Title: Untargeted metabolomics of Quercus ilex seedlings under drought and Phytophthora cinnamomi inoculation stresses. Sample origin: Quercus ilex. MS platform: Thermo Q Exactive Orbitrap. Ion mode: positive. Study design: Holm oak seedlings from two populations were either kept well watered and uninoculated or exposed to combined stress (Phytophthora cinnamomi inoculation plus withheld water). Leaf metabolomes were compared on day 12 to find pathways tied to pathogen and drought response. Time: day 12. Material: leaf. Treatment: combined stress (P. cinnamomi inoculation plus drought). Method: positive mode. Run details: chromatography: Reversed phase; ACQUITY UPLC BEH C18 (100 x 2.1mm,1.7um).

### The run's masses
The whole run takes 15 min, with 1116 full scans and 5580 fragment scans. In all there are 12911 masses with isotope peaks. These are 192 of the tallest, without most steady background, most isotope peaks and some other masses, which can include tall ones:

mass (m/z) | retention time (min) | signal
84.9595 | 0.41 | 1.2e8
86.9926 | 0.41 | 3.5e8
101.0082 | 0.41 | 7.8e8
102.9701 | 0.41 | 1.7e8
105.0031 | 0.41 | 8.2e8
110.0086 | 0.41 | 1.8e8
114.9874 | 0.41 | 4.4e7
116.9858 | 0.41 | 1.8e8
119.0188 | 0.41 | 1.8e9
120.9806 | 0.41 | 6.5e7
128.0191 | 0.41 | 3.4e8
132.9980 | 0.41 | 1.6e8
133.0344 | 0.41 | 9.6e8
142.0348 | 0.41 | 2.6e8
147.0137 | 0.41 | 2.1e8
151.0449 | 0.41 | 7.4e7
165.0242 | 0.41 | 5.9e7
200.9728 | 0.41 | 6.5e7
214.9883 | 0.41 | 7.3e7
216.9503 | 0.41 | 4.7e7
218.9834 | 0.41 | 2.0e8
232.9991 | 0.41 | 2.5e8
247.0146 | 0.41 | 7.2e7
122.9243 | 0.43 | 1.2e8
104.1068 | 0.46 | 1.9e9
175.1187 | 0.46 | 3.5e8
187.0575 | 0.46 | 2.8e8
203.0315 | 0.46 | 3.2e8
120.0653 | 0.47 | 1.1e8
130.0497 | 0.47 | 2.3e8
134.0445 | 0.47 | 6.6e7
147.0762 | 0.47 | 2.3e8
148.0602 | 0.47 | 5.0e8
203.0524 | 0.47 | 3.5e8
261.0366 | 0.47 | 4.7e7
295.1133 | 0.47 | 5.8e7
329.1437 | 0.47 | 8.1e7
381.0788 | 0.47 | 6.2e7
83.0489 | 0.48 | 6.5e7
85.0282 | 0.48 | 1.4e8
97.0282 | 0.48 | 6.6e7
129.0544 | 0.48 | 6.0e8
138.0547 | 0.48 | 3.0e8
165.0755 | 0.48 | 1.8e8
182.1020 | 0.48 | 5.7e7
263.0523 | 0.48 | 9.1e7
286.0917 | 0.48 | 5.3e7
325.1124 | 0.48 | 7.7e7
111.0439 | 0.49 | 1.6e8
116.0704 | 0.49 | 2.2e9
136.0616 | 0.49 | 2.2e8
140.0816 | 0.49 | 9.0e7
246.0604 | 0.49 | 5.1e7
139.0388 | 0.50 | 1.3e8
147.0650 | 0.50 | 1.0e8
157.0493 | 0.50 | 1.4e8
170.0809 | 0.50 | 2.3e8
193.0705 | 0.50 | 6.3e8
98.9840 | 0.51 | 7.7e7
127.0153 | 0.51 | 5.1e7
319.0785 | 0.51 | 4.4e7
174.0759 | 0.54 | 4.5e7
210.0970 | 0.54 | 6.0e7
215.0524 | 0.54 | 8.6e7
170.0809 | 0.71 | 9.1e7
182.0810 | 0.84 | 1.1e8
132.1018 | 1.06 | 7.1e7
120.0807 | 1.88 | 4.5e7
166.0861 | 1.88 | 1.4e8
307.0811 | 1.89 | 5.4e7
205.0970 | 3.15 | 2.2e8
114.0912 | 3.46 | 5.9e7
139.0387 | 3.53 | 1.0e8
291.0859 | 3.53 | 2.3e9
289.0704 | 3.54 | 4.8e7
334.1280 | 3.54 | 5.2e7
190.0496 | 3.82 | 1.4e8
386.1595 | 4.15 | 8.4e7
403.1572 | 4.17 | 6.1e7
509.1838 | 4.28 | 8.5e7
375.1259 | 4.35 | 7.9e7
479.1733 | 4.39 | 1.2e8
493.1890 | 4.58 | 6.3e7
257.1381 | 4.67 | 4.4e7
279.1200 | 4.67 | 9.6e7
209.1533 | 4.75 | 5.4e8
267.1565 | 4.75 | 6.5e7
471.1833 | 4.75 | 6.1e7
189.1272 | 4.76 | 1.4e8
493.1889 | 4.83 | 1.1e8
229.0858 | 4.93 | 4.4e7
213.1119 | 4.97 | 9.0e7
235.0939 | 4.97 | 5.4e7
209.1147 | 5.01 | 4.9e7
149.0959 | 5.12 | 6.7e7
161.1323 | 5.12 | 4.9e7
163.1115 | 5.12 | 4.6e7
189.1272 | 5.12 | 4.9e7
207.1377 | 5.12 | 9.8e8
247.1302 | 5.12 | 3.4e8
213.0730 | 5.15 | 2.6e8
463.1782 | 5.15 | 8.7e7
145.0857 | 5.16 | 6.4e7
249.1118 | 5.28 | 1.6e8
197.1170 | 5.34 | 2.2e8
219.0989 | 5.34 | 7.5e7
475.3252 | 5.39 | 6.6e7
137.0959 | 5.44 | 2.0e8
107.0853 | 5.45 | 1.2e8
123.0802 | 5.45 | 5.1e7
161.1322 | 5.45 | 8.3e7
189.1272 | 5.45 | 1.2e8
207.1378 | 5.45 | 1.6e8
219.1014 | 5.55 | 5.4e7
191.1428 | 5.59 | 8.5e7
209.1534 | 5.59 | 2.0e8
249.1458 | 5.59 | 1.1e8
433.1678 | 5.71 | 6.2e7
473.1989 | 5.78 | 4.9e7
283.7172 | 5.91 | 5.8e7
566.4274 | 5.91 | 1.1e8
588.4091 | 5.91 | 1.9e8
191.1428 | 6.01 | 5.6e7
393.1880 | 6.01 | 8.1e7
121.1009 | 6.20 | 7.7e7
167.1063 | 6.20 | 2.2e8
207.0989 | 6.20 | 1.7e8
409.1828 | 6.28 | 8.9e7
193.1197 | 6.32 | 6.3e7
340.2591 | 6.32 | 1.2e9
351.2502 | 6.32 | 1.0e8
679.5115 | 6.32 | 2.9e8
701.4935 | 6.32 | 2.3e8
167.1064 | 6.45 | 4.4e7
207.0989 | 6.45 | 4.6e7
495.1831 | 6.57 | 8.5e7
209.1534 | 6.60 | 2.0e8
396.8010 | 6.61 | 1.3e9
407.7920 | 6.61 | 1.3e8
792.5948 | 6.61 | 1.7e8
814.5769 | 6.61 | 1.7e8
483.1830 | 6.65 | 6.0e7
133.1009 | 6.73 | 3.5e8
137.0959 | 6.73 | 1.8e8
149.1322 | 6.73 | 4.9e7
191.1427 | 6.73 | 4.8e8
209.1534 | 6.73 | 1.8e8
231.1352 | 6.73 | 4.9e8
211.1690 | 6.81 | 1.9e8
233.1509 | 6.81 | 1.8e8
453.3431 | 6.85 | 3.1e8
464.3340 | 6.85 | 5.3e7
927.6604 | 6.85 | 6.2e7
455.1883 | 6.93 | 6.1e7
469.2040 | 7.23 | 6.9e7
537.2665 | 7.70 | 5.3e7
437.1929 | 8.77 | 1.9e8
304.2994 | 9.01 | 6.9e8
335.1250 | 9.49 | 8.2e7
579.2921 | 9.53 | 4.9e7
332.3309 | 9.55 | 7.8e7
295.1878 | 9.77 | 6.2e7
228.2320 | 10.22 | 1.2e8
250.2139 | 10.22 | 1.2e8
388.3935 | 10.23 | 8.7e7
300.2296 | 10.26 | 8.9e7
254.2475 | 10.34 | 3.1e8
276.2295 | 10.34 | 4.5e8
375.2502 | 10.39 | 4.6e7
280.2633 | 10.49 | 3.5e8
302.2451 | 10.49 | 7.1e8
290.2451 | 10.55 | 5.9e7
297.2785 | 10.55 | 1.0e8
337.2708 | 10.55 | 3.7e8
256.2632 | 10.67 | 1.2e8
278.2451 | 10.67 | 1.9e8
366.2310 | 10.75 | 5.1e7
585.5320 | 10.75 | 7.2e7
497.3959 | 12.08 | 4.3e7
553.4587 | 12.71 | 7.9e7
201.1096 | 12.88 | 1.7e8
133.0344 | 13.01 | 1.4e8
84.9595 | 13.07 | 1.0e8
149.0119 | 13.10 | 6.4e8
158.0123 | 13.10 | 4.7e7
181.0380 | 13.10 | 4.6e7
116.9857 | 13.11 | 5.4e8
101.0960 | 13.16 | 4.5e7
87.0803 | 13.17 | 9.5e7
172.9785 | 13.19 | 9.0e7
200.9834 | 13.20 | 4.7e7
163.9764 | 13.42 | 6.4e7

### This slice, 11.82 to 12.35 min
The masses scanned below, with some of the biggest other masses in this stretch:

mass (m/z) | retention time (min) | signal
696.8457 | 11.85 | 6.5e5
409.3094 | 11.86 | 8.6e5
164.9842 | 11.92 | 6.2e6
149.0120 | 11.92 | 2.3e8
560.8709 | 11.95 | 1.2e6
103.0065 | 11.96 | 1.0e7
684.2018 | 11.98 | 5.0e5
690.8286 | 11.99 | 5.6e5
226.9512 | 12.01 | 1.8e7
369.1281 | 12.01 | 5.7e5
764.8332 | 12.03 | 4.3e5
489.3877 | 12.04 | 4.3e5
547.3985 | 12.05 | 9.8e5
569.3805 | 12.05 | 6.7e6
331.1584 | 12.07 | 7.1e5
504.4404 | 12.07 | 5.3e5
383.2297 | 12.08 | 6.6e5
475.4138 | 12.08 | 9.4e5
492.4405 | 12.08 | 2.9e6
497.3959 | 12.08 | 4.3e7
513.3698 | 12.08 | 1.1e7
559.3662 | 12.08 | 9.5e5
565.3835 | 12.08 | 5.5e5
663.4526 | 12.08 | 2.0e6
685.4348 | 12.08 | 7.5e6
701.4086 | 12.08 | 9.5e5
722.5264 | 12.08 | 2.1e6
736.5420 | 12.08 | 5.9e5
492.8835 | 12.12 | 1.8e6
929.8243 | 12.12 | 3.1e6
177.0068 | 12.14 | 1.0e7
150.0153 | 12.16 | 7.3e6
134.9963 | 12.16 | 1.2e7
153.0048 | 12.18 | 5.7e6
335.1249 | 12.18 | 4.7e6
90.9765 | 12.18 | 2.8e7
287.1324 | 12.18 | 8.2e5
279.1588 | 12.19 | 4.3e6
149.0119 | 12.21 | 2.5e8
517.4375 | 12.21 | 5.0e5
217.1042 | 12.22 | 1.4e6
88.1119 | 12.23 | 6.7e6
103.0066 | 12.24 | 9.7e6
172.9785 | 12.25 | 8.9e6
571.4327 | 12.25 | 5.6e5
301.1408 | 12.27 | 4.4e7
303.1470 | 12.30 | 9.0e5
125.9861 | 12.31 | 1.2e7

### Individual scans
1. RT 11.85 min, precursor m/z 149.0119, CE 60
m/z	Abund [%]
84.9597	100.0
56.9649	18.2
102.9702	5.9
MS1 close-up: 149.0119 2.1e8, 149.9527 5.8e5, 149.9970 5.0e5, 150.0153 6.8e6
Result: Likely calcium adduct ion: CaC3H9O4+.

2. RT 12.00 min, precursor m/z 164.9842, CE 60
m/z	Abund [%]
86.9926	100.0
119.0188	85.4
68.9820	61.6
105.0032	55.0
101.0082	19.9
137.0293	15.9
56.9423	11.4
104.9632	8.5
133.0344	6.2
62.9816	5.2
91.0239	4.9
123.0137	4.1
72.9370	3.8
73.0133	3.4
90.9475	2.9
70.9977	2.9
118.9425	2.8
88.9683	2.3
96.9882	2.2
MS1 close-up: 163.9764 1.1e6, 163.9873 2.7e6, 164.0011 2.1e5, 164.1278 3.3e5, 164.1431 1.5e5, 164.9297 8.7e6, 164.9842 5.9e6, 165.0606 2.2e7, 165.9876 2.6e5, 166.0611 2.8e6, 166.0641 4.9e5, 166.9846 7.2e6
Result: Reads as inorganic or metal-containing ion. The spectrum may be mixed.

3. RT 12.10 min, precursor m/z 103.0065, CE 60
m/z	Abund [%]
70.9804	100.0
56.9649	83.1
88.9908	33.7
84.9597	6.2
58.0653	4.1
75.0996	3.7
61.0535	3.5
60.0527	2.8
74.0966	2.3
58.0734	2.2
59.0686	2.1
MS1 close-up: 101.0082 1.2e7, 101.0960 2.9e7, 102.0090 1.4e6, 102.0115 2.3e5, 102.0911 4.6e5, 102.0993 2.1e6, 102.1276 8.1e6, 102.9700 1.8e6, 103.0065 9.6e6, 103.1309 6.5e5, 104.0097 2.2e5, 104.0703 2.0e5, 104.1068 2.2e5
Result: Likely calcium adduct ion: CaC2H7O2+.

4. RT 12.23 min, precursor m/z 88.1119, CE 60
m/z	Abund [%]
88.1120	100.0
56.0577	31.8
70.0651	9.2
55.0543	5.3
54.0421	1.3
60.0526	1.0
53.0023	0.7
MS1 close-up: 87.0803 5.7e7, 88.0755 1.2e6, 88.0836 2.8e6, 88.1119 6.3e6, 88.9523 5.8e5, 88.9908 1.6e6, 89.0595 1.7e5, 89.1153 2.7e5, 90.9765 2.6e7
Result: Ion formula probably C5H14N+.

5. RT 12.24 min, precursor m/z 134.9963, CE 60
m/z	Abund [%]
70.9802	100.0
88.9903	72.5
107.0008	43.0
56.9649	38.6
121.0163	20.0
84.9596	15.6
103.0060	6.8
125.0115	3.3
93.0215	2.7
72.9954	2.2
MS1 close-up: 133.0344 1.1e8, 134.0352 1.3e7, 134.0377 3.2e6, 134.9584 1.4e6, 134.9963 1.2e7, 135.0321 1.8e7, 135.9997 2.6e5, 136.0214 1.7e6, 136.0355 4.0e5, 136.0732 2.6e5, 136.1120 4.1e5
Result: Likely calcium adduct ion: CaC2H7O4+. The spectrum may be mixed.

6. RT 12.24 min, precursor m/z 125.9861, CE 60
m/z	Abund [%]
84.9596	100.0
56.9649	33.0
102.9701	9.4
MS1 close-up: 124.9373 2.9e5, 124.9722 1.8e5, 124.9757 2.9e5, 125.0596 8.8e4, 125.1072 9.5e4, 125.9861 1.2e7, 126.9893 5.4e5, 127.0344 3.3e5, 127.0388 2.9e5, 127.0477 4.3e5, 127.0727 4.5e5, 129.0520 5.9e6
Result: Likely calcium adduct ion: CaC3H4NO2+.

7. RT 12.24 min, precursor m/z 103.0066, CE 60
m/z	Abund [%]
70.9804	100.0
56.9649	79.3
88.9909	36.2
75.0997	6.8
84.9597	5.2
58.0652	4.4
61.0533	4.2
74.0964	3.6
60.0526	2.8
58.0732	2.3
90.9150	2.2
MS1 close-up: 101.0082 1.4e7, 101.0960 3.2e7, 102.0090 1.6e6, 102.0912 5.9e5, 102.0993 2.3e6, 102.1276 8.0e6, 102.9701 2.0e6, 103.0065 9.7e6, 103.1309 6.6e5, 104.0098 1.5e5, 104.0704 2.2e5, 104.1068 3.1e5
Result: Likely calcium adduct ion: CaC2H7O2+.

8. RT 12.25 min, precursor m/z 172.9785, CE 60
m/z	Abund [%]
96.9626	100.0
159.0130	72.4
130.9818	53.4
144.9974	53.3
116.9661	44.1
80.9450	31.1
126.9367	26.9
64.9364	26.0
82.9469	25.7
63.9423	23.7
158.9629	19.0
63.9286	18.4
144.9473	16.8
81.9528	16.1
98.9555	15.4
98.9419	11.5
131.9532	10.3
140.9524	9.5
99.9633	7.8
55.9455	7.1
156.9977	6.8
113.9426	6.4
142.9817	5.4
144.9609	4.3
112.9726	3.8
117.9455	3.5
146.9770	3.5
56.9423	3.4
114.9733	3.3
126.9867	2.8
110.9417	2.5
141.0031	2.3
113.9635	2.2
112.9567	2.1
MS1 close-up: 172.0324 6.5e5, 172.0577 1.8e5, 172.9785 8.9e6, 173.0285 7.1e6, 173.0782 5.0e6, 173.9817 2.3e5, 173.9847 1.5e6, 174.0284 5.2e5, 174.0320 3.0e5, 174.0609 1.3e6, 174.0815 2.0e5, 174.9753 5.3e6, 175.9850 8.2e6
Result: Reads as inorganic or metal-containing ion. The spectrum may be mixed.

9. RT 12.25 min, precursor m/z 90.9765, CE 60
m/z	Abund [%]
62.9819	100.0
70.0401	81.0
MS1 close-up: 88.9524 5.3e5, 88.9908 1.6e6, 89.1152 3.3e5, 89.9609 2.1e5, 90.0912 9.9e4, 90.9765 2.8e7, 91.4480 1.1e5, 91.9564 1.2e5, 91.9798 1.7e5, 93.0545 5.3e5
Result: Reads as salt cluster ion. A better scan would help confirm this.

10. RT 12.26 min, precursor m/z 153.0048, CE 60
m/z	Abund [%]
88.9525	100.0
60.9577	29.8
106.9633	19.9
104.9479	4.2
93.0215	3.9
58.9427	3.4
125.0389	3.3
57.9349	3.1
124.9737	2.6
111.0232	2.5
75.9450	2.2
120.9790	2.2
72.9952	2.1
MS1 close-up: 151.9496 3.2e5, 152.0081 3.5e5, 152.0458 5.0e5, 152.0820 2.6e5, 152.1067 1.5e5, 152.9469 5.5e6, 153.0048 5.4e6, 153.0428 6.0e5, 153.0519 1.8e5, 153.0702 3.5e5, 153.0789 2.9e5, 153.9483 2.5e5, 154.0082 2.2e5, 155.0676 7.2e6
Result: Reads as inorganic or metal-containing ion. The spectrum may be mixed.

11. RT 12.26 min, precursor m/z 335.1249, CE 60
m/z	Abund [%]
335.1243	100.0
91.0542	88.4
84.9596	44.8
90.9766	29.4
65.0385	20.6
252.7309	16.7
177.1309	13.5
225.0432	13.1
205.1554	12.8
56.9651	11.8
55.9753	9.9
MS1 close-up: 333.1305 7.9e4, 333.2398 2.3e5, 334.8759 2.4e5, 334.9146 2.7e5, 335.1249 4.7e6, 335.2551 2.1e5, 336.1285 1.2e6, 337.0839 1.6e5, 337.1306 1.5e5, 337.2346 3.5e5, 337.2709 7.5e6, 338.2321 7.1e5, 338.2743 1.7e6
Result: Assigned ions: 91.0542 C7H7+, 65.0385 C5H5+. Likely Benzyl butyl phthalate, CCCCOC(=O)c1ccccc1C(=O)OCc1ccccc1 or a close isomer (C19H20O4, [M+Na]+).

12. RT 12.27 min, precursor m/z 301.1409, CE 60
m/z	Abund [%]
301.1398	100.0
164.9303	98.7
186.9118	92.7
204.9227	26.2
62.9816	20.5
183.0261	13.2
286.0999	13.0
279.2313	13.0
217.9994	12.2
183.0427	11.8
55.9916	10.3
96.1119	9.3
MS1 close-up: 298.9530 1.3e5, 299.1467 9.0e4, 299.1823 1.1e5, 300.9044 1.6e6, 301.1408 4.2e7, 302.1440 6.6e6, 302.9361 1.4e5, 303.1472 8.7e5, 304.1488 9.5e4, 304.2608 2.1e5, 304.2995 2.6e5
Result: Composition C16H22NaO4+; not identified further. This ion alone may not settle the call. Much of the strong signal is not assigned to this ion.

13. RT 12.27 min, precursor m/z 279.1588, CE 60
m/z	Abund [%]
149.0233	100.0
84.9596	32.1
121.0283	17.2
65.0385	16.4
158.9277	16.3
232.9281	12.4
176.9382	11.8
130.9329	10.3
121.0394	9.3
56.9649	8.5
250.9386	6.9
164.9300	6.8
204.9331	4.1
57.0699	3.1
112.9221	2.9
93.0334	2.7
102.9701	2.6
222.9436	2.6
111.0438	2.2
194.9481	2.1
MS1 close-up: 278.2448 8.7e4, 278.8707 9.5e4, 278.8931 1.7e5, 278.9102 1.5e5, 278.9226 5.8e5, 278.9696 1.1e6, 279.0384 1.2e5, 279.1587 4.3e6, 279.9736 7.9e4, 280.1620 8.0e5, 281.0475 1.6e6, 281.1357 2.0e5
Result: Assigned product ions: 149.0233 C8H5O3+, 121.0283 C7H5O2+. Tentatively Dibutyl phthalate, CCCCOC(=O)c1ccccc1C(=O)OCCCC or a related isomer (C16H22O4, [M+H]+).

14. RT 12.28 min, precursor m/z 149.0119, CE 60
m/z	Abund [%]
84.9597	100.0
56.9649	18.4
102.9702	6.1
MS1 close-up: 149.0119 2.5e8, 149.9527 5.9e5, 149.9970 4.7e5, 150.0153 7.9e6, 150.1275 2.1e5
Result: Likely calcium adduct ion: CaC3H9O4+.

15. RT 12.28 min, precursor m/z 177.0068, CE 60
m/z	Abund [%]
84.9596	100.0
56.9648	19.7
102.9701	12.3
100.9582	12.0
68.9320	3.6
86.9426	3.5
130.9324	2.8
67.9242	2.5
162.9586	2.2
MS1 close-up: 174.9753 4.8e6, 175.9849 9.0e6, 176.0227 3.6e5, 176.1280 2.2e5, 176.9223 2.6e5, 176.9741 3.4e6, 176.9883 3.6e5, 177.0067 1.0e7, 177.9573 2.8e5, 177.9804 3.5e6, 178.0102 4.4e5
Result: Reads as inorganic or metal-containing ion.

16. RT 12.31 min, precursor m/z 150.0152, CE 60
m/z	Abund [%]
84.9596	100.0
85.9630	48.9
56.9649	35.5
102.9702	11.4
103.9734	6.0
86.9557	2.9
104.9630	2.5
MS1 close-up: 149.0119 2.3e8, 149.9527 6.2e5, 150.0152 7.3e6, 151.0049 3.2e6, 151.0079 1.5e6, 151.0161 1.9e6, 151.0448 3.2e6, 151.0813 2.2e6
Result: Reads as inorganic or metal-containing ion.

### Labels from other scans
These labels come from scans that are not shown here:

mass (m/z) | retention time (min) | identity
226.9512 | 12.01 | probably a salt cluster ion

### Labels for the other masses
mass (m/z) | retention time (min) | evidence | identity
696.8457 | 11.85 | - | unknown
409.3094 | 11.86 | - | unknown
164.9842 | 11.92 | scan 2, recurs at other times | probably an inorganic or metal-containing ion (perhaps background, or a peak's tail)
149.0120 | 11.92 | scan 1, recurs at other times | probably a calcium adduct ion (perhaps background, or a peak's tail)
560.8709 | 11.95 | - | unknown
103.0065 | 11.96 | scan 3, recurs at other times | probably a calcium adduct ion (perhaps background, or a peak's tail)
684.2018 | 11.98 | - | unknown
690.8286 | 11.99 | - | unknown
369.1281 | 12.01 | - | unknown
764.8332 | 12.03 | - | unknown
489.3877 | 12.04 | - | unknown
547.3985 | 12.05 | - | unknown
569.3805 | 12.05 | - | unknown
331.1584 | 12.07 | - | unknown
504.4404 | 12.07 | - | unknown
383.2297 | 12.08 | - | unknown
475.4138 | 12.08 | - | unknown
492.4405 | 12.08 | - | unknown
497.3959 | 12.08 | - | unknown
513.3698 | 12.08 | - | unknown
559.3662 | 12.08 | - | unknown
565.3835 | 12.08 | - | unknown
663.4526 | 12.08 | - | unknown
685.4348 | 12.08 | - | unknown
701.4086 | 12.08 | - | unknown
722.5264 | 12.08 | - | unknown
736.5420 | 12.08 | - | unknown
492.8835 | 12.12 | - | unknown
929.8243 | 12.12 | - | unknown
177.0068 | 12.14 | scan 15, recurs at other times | probably an inorganic or metal-containing ion (perhaps background, or a peak's tail)
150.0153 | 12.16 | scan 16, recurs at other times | probably an inorganic or metal-containing ion (perhaps background, or a peak's tail)
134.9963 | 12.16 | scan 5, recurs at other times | probably a calcium adduct ion (perhaps background, or a peak's tail)
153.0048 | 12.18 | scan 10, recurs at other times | probably an inorganic or metal-containing ion (perhaps background, or a peak's tail)
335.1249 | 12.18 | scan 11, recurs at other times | likely Benzyl butyl phthalate or an isomer, C19H20O4 [M+Na]+, usually a lab contaminant (perhaps background, or a peak's tail)
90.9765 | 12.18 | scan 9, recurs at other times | probably a salt cluster ion (perhaps background, or a peak's tail)
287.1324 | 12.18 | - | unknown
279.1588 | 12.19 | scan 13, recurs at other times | tentatively Dibutyl phthalate or an isomer, C16H22O4 [M+H]+, usually a lab contaminant (perhaps background, or a peak's tail)
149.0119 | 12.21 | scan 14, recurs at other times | probably a calcium adduct ion (perhaps background, or a peak's tail)
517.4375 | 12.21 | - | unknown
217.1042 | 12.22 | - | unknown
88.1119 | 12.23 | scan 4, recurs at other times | tentatively C5H14N+ (perhaps background, or a peak's tail)
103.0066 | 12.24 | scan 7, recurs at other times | probably a calcium adduct ion (perhaps background, or a peak's tail)
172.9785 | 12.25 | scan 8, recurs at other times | probably an inorganic or metal-containing ion (perhaps background, or a peak's tail)
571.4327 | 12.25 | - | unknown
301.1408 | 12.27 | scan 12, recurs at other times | probably C16H22NaO4+ (the spectrum may be mixed) (perhaps background, or a peak's tail)
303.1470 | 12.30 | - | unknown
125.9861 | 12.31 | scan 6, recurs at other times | probably a calcium adduct ion (perhaps background, or a peak's tail)